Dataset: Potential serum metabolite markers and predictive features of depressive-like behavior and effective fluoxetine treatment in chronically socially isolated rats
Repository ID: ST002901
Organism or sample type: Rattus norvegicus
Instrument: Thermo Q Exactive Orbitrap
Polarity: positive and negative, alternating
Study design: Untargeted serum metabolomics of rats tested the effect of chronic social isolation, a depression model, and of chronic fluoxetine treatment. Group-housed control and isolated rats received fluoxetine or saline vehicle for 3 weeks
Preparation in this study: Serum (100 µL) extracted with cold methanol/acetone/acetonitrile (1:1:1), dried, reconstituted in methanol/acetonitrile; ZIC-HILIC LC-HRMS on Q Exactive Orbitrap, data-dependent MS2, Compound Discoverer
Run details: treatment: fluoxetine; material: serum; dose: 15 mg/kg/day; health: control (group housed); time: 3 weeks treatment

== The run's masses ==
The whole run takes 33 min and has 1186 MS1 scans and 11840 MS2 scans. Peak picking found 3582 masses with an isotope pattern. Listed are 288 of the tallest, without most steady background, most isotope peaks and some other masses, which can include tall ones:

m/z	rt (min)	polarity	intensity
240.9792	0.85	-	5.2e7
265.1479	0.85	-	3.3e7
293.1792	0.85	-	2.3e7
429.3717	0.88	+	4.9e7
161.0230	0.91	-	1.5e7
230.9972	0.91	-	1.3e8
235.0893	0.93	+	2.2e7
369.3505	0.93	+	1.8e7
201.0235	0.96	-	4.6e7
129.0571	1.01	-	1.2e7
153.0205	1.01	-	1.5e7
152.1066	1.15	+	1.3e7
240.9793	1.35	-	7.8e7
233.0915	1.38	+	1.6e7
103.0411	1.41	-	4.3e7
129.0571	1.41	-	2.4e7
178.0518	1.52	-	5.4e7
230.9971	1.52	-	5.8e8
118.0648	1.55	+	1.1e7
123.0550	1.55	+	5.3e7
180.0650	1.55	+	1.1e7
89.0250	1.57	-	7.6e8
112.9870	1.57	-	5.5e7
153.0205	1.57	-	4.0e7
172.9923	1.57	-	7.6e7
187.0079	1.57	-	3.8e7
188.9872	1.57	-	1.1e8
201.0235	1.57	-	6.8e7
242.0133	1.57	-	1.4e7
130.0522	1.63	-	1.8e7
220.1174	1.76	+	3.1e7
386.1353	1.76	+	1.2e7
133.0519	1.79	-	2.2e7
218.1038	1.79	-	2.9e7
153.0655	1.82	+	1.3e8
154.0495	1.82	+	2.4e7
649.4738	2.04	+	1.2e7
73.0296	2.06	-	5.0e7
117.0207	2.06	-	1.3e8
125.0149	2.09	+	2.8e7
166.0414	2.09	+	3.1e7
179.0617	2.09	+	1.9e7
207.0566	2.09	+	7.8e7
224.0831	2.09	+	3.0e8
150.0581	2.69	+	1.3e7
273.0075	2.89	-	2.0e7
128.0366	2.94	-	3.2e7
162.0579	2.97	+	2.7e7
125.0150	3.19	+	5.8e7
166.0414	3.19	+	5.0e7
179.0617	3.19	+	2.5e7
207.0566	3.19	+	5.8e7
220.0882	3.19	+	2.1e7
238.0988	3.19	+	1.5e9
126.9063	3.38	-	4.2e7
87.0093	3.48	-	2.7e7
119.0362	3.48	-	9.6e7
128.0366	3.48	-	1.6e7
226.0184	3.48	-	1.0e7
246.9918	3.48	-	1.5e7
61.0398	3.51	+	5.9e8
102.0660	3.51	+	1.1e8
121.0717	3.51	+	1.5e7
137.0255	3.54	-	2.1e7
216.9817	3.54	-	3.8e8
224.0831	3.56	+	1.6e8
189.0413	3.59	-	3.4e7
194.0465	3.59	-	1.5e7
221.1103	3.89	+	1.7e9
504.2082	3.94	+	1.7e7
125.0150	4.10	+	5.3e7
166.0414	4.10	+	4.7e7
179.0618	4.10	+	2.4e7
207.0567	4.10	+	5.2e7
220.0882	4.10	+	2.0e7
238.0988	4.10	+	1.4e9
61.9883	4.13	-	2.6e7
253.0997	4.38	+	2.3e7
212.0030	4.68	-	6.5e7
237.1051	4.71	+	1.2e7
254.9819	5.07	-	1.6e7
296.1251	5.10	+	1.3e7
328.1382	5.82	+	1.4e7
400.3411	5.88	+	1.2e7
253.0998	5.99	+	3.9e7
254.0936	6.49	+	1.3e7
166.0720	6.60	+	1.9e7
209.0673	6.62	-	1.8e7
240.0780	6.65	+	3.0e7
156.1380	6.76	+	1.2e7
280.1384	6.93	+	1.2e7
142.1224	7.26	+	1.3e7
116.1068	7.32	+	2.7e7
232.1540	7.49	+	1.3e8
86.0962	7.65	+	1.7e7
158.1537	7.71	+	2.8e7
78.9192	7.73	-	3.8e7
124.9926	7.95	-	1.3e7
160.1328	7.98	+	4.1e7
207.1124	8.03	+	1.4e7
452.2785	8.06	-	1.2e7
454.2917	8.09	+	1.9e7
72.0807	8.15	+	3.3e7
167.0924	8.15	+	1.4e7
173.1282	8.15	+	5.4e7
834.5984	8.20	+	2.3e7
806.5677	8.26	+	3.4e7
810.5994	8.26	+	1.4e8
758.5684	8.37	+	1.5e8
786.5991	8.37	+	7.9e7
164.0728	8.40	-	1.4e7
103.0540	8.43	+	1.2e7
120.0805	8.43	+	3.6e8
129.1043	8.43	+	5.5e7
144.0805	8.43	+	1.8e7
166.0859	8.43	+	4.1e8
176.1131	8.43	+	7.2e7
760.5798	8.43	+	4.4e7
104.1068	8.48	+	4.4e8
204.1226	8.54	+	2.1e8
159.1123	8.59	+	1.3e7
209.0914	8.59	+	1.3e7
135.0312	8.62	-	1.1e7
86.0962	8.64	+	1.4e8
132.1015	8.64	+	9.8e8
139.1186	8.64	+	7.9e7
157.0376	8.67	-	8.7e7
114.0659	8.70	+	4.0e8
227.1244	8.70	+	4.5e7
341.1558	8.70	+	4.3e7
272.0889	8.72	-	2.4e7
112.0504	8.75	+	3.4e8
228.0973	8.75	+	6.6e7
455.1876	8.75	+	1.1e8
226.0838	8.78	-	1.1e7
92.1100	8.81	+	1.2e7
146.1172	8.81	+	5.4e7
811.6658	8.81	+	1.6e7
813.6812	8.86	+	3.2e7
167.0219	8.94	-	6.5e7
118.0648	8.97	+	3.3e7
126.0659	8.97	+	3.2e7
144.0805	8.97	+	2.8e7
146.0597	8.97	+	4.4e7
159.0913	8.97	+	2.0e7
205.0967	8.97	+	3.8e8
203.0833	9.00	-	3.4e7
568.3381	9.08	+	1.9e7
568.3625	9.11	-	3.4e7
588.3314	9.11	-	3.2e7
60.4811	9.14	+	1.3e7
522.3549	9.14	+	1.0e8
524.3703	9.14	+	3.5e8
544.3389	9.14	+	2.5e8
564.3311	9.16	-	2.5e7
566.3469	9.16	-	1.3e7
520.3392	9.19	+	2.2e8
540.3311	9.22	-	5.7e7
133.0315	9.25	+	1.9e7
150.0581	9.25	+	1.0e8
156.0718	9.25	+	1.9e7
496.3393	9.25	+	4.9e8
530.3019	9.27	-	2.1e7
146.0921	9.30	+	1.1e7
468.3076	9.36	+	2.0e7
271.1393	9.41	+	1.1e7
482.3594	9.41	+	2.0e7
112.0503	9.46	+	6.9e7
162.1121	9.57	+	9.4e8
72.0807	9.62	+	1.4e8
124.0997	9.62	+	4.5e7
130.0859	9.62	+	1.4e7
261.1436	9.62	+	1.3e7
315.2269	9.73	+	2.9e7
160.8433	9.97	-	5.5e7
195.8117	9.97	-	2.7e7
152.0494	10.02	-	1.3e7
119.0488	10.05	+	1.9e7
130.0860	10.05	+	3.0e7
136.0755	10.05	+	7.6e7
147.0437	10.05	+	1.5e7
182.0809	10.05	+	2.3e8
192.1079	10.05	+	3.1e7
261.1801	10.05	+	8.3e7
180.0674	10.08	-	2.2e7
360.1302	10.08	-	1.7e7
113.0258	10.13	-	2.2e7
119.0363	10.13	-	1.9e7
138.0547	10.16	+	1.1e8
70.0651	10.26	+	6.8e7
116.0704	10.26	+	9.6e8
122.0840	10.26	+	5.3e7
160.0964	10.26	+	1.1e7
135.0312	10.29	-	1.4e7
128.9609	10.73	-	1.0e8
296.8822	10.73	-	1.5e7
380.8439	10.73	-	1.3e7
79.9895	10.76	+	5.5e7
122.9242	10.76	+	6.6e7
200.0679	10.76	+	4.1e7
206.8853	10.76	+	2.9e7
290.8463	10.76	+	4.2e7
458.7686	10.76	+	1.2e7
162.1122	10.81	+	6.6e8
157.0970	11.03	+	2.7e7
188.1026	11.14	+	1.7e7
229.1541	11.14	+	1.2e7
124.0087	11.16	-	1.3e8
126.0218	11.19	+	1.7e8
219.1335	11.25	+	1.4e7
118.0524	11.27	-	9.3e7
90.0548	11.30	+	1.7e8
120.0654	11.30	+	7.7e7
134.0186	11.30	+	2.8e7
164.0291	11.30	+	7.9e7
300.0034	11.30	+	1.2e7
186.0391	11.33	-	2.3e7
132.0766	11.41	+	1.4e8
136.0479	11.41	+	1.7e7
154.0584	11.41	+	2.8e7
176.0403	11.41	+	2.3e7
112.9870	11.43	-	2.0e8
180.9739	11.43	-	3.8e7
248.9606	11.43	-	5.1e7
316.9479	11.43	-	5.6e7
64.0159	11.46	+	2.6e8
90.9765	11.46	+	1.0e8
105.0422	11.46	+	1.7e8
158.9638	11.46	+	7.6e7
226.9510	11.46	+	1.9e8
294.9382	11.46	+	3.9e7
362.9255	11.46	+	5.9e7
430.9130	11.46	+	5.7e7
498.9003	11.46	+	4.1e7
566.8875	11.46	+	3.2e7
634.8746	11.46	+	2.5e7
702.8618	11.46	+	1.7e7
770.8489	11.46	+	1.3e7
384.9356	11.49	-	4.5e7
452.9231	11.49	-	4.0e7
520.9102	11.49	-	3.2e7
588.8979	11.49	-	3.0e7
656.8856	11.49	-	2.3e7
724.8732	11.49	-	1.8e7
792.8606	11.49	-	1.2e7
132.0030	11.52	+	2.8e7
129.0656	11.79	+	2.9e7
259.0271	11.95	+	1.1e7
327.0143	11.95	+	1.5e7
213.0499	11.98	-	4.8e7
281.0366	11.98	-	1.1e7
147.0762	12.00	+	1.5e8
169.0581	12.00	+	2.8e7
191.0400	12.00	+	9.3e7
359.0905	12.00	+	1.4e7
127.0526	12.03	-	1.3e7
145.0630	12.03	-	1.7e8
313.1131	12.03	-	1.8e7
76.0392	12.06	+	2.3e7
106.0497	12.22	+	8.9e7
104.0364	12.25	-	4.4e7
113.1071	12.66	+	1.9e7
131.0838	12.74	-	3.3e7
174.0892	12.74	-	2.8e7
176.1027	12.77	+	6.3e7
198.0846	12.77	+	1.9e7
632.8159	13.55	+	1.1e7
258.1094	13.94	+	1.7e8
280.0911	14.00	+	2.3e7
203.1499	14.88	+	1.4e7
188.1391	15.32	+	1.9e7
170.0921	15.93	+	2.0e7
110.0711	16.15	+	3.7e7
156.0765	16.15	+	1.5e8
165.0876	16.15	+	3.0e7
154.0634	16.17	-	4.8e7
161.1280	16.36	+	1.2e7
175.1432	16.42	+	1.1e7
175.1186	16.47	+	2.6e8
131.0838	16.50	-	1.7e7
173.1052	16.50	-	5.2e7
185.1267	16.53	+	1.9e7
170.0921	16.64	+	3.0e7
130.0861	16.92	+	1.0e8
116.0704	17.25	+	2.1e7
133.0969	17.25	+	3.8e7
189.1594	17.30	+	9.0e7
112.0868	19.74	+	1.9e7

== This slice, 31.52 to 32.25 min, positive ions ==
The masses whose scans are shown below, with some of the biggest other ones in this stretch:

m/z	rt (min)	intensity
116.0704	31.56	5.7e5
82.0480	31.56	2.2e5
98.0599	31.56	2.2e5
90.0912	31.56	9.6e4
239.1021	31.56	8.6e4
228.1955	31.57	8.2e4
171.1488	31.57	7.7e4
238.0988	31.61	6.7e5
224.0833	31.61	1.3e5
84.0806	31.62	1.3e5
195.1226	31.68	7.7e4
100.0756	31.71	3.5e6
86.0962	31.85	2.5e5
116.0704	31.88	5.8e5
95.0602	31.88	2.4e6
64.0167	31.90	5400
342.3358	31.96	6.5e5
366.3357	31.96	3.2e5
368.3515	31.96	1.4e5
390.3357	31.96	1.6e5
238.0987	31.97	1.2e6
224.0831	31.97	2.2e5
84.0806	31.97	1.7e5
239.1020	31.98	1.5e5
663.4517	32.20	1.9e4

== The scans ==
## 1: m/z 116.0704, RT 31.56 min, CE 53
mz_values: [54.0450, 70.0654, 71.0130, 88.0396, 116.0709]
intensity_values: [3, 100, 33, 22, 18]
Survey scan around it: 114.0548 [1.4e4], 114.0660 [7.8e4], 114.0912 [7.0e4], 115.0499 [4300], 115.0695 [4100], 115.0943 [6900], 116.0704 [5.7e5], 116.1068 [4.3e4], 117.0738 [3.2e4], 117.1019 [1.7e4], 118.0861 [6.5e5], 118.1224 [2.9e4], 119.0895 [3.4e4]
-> Tentatively Proline, O=C(O)C1CCCN1 (C5H9NO2, [M+H]+). Confidence 0.59.
Annotated peaks: 70.0654 C4H8N+ (loss of CH2O2); 71.0130 C3H3O2+ (loss of C2H7N); 88.0396 C3H6NO2+ (loss of C2H4); 116.0709 precursor
Candidates for C5H9NO2 [M+H]+, with the chance of each: Proline, O=C(O)C1CCCN1 (0.59); none of these (0.41)

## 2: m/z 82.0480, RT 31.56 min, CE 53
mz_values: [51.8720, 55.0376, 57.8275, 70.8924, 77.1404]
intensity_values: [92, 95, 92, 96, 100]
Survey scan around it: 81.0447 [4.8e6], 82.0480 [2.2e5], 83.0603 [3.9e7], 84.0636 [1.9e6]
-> Composition C4H5N2+; not identified further. What was isolated is the M+1 isotope of that ion.

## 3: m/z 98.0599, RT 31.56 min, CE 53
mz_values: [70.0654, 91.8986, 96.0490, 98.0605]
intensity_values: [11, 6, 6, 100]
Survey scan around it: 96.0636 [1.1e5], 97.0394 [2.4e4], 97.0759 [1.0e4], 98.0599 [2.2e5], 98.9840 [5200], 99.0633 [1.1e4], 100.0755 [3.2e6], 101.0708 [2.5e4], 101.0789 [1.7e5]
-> Composition C5H8NO+; not identified further.

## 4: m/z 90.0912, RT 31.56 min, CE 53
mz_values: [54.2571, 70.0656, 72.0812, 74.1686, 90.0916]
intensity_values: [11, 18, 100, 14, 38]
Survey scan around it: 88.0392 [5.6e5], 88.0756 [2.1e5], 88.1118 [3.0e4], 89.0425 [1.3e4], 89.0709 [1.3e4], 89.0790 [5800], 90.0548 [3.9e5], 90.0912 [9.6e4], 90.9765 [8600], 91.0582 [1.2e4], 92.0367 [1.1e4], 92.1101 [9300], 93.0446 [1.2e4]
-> [M+H]+ of C4H11NO; a weak lead is Dimethylethanolamine, CN(C)CCO or something close to it. Confidence 0.52. Class: Organonitrogen compounds. The spectrum may be mixed.
Annotated peaks: 72.0812 C4H10N+ (loss of H2O); 90.0916 precursor
Candidates for C4H11NO [M+H]+, with the chance of each: Dimethylethanolamine, CN(C)CCO (0.45); none of these (0.55)

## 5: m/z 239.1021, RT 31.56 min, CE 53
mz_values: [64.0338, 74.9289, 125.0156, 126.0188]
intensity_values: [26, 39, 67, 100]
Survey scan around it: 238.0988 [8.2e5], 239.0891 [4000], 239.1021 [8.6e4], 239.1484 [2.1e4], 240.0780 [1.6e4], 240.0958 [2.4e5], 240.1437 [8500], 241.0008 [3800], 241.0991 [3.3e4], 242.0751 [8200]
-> Composition C13H17ClNO+; not identified further. What was isolated is the M+1 isotope of that ion.

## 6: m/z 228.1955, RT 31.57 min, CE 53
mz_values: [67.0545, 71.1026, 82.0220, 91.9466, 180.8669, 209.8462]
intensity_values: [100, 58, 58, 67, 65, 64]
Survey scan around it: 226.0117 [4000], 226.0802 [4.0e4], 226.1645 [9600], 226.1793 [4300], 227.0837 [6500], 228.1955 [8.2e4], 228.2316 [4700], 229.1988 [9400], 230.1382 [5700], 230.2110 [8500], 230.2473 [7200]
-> Ion formula probably C13H26NO2+. Some main peaks are unassigned, so the spectrum may be mixed.

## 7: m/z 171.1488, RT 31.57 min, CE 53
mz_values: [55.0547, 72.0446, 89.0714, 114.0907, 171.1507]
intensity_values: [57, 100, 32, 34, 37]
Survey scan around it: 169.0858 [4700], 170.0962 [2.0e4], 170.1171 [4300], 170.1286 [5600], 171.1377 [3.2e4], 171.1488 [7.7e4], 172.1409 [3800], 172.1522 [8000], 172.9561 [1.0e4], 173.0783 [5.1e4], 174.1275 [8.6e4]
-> Ion C9H19N2O+, likely [M+H]+ of C9H18N2O; structure open. Confidence 0.90.
Annotated peaks: 55.0547 C4H7+ (loss of C5H12N2O); 72.0446 C3H6NO+ (loss of C6H13N); 89.0714 C3H9N2O+ (loss of C6H10); 114.0907 C6H12NO+ (loss of C3H7N); 171.1507 precursor
Candidates for C9H18N2O [M+H]+, with the chance of each: 3-Cyclohexyl-1,1-dimethylurea, CN(C)C(=O)NC1CCCCC1 (0.28); none of these (0.72)

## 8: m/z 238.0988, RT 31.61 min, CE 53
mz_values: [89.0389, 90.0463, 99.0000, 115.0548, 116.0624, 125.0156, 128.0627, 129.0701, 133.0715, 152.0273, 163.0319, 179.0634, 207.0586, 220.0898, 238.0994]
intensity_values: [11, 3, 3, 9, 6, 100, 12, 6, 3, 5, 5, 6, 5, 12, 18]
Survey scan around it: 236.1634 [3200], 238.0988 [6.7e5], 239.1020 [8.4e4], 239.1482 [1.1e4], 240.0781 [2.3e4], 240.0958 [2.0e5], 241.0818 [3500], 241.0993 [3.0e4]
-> Likely Ketamine, CNC1(c2ccccc2Cl)CCCCC1=O (C13H16ClNO, [M+H]+). Confidence 0.85.
Annotated peaks: 89.0389 C7H5+ (loss of C6H12ClNO); 115.0548 C9H7+ (loss of C4H10ClNO); 125.0156 C7H6Cl+ chlorobenzyl; 128.0627 C10H8+•; 129.0701 C10H9+ (loss of C3H8ClNO); 152.0273 C8H7ClN+ (loss of C5H10O); 163.0319 C10H8Cl+ (loss of C3H9NO); 179.0634 C11H12Cl+ (loss of C2H5NO); 207.0586 C12H12ClO+ (loss of CH5N); 220.0898 C13H15ClN+ (loss of H2O); 238.0994 precursor
Candidates for C13H16ClNO [M+H]+, with the chance of each: Ketamine, CNC1(c2ccccc2Cl)CCCCC1=O (0.85); 1-(2-chlorophenyl)-2-methyliminocyclohexan-1-ol, CN=C1CCCCC1(O)c1ccccc1Cl (0.04); none of these (0.11)

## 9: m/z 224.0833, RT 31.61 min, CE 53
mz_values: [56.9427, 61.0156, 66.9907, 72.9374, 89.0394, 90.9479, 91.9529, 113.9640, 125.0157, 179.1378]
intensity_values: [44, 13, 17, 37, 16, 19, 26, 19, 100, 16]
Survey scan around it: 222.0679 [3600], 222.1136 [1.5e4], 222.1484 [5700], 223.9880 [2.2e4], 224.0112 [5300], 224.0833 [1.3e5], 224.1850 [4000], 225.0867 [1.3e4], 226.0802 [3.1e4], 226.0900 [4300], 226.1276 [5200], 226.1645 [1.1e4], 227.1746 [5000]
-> Composition C12H15ClNO+; not identified further. Some main peaks are unassigned, so the spectrum may be mixed.

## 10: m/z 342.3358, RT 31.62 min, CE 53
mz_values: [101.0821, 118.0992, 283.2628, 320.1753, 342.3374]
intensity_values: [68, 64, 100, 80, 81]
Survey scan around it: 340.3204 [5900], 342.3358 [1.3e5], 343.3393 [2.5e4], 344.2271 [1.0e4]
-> Ion formula probably C21H44NO2+.

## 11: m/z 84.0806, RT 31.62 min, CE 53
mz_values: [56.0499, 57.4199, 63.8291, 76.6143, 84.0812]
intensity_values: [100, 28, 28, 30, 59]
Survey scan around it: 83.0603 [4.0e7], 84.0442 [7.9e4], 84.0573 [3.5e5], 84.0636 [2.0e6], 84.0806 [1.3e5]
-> Composition C5H10N+; not identified further. This scan alone may not settle the call. Confidence 0.98. The spectrum may be mixed.
Annotated peaks: 56.0499 C3H6N+ (loss of C2H4); 84.0812 precursor
Candidates for C5H11NO [M+H-H2O]+, with the chance of each: Prolinol, OCC1CCCN1 (0.22); none of these (0.78)

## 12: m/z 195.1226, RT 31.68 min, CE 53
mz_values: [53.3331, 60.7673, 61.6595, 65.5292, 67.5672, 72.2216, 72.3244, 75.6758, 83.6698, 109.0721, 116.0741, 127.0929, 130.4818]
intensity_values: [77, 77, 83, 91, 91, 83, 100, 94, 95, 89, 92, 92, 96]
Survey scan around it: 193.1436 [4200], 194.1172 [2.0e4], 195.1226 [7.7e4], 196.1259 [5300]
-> Ion formula probably C8H19O5+. Some main peaks are unassigned, so the spectrum may be mixed.

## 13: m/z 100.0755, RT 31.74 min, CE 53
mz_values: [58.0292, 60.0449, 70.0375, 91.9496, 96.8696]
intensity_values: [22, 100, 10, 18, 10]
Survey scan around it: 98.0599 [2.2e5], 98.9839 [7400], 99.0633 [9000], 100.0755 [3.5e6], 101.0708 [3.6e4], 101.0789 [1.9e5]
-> Composition C5H10NO+; not identified further. Confidence 1.00.
Annotated peaks: 58.0292 C2H4NO+ (loss of C3H6); 60.0449 C2H6NO+ (loss of C3H4)

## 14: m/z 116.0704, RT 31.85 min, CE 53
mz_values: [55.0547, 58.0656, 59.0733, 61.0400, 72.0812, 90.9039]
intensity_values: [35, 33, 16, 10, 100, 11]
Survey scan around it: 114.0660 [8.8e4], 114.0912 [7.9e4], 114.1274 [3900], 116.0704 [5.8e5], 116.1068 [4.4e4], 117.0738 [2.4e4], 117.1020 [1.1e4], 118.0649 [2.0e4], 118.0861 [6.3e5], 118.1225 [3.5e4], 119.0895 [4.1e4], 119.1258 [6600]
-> Composition C5H10NO2+; not identified further. Confidence 1.00.
Annotated peaks: 55.0547 C4H7+ (loss of CH3NO2); 58.0656 C3H8N+ (loss of C2H2O2); 72.0812 C4H10N+ (loss of CO2)

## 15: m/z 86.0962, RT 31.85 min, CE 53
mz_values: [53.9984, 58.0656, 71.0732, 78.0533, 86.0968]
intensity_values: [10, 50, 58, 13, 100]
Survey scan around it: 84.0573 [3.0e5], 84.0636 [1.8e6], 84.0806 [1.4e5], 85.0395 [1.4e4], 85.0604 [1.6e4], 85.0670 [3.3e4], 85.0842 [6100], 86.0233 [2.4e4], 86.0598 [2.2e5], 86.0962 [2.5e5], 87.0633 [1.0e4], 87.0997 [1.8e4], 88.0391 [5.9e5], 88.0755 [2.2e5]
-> Composition C5H12N+; not identified further. Confidence 0.99. Class: Organonitrogen compounds.
Annotated peaks: 58.0656 C3H8N+ (loss of C2H4); 86.0968 precursor
Candidates, with the chance of each: 2-ethyl-1-methylaziridine, CCC1CN1C as [M+H]+ (0.11); n,n,n-trimethylethenaminium, C=C[N+](C)(C)C as [M]+ (0.06); 1-ethyl-2-methylaziridine, CCN1CC1C as [M+H]+ (0.05); none of these (0.78)

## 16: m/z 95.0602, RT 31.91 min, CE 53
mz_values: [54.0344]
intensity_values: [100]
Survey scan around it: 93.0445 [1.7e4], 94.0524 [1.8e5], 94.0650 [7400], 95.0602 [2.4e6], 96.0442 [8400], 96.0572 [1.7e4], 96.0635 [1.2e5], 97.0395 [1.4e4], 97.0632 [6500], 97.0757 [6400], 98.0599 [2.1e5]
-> Composition C5H7N2+; not identified further. Confidence 0.97.
Annotated peaks: 54.0344 C3H4N+ (loss of C2H3N)

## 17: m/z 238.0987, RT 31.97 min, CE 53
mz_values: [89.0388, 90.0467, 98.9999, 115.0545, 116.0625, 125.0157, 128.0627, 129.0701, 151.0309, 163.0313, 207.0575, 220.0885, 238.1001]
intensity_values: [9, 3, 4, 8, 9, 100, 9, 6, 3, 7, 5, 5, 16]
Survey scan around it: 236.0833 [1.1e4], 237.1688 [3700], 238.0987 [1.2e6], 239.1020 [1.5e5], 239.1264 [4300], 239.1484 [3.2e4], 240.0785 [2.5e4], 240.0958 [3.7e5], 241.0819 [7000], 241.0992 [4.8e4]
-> Level 2: Ketamine | C13H16ClNO | [M+H]+ | CNC1(c2ccccc2Cl)CCCCC1=O.
Annotated peaks: 89.0388 C7H5+ (loss of C6H12ClNO); 98.9999 C5H4Cl+ (loss of C8H13NO); 115.0545 C9H7+ (loss of C4H10ClNO); 125.0157 C7H6Cl+ chlorobenzyl; 129.0701 C10H9+ (loss of C3H8ClNO); 151.0309 C9H8Cl+ (loss of C4H9NO); 163.0313 C10H8Cl+ (loss of C3H9NO); 238.1001 precursor

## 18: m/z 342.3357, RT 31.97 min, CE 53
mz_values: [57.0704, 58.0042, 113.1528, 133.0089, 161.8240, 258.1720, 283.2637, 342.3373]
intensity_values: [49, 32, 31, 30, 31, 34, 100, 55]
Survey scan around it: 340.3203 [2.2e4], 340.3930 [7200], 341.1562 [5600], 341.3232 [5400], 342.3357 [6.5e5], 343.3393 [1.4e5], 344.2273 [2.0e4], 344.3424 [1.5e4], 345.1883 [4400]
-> Composition C21H44NO2+; not identified further. Confidence 0.92.
Annotated peaks: 57.0704 C4H9+; 283.2637 C18H35O2+ (loss of C3H9N); 342.3373 precursor
Candidates for C21H44NO2 [M]+, with the chance of each: hexadecanoylcholine, CCCCCCCCCCCCCCCC(=O)OCC[N+](C)(C)C (0.22); none of these (0.78)

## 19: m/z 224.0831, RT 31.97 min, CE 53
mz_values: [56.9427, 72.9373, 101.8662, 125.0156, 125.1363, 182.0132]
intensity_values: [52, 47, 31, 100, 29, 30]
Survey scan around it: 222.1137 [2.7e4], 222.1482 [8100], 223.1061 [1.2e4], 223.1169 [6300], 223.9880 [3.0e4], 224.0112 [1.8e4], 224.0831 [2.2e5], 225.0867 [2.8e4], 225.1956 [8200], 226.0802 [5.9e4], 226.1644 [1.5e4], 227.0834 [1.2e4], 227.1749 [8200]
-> Ion formula probably C12H15ClNO+. Some main peaks are unassigned, so the spectrum may be mixed.

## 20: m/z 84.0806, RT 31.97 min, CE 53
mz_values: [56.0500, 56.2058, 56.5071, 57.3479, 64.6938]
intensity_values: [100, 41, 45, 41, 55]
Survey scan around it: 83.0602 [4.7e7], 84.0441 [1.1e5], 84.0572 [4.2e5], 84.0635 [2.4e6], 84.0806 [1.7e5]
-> Composition C5H10N+; not identified further. This scan alone may not settle the call. The spectrum may be mixed.

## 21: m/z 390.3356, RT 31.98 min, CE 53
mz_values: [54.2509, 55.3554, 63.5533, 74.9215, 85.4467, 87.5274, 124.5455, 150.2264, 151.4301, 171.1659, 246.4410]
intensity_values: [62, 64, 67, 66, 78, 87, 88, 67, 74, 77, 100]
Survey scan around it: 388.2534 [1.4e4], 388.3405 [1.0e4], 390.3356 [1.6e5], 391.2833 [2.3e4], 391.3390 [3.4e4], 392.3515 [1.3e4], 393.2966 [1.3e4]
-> Ion formula probably C25H44NO2+. This scan alone may not settle the call. Some main peaks are unassigned, so the spectrum may be mixed.

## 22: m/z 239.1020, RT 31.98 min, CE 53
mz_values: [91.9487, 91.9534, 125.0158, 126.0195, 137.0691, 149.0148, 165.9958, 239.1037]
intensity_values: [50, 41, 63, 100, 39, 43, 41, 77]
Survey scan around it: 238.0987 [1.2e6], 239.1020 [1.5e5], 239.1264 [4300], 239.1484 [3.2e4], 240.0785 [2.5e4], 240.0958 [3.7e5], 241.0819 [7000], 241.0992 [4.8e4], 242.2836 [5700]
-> Composition C13H17ClNO+; not identified further. What was isolated is the M+1 isotope of that ion.

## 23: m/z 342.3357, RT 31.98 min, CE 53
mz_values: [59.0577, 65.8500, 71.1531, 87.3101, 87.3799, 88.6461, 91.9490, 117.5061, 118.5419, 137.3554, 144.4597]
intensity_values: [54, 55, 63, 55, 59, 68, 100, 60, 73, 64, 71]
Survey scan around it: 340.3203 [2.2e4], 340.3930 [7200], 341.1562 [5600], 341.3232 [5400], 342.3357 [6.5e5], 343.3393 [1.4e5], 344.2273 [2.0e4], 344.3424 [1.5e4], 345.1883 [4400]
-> Composition C21H44NO2+; not identified further. This scan alone may not settle the call. Some main peaks are unassigned, so the spectrum may be mixed.

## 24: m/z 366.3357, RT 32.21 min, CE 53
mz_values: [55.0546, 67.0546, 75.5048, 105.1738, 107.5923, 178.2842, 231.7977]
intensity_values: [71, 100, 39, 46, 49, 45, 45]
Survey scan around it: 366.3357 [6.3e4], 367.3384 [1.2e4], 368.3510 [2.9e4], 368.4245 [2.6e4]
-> Composition C23H44NO2+; not identified further. Some main peaks are unassigned, so the spectrum may be mixed.

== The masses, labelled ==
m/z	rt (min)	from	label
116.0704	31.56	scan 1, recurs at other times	tentatively Proline, C5H9NO2 [M+H]+ (perhaps background, or a peak's tail)
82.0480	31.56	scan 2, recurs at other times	perhaps an isotope peak of C4H5N2+ (perhaps background, or a peak's tail)
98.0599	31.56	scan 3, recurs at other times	probably C5H8NO+ (perhaps background, or a peak's tail)
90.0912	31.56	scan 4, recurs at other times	tentatively Dimethylethanolamine or an isomer, C4H11NO [M+H]+ (the spectrum may be mixed) (perhaps background, or a peak's tail)
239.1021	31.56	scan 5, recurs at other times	perhaps an isotope peak of C13H17ClNO+ (perhaps background, or a peak's tail)
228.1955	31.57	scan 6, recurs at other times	tentatively C13H26NO2+ (the spectrum may be mixed) (perhaps background, or a peak's tail)
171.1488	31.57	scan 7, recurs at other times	probably C9H18N2O [M+H]+ (perhaps background, or a peak's tail)
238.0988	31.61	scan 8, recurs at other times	likely Ketamine, C13H16ClNO [M+H]+ (perhaps background, or a peak's tail)
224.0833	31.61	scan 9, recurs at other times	probably C12H15ClNO+ (the spectrum may be mixed) (perhaps background, or a peak's tail)
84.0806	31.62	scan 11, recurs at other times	probably C5H10N+ (the spectrum may be mixed) (perhaps background, or a peak's tail)
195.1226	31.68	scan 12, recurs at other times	tentatively C8H19O5+ (the spectrum may be mixed) (perhaps background, or a peak's tail)
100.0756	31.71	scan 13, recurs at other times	C5H10NO+ (perhaps background, or a peak's tail)
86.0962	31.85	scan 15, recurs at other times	C5H12N+ (perhaps background, or a peak's tail)
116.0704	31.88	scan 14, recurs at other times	C5H10NO2+ (perhaps background, or a peak's tail)
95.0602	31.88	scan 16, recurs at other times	C5H7N2+ (perhaps background, or a peak's tail)
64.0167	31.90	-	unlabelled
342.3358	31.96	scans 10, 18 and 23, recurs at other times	tentatively C21H44NO2+ (perhaps background, or a peak's tail)
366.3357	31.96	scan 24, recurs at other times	probably C23H44NO2+ (the spectrum may be mixed) (perhaps background, or a peak's tail)
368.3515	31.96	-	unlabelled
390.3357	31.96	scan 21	tentatively C25H44NO2+ (the spectrum may be mixed)
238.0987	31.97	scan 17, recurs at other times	putatively Ketamine, C13H16ClNO [M+H]+ (perhaps background, or a peak's tail)
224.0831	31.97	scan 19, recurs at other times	tentatively C12H15ClNO+ (the spectrum may be mixed) (perhaps background, or a peak's tail)
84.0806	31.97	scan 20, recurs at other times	probably C5H10N+ (the spectrum may be mixed) (perhaps background, or a peak's tail)
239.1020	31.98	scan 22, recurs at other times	perhaps an isotope peak of C13H17ClNO+ (perhaps background, or a peak's tail)
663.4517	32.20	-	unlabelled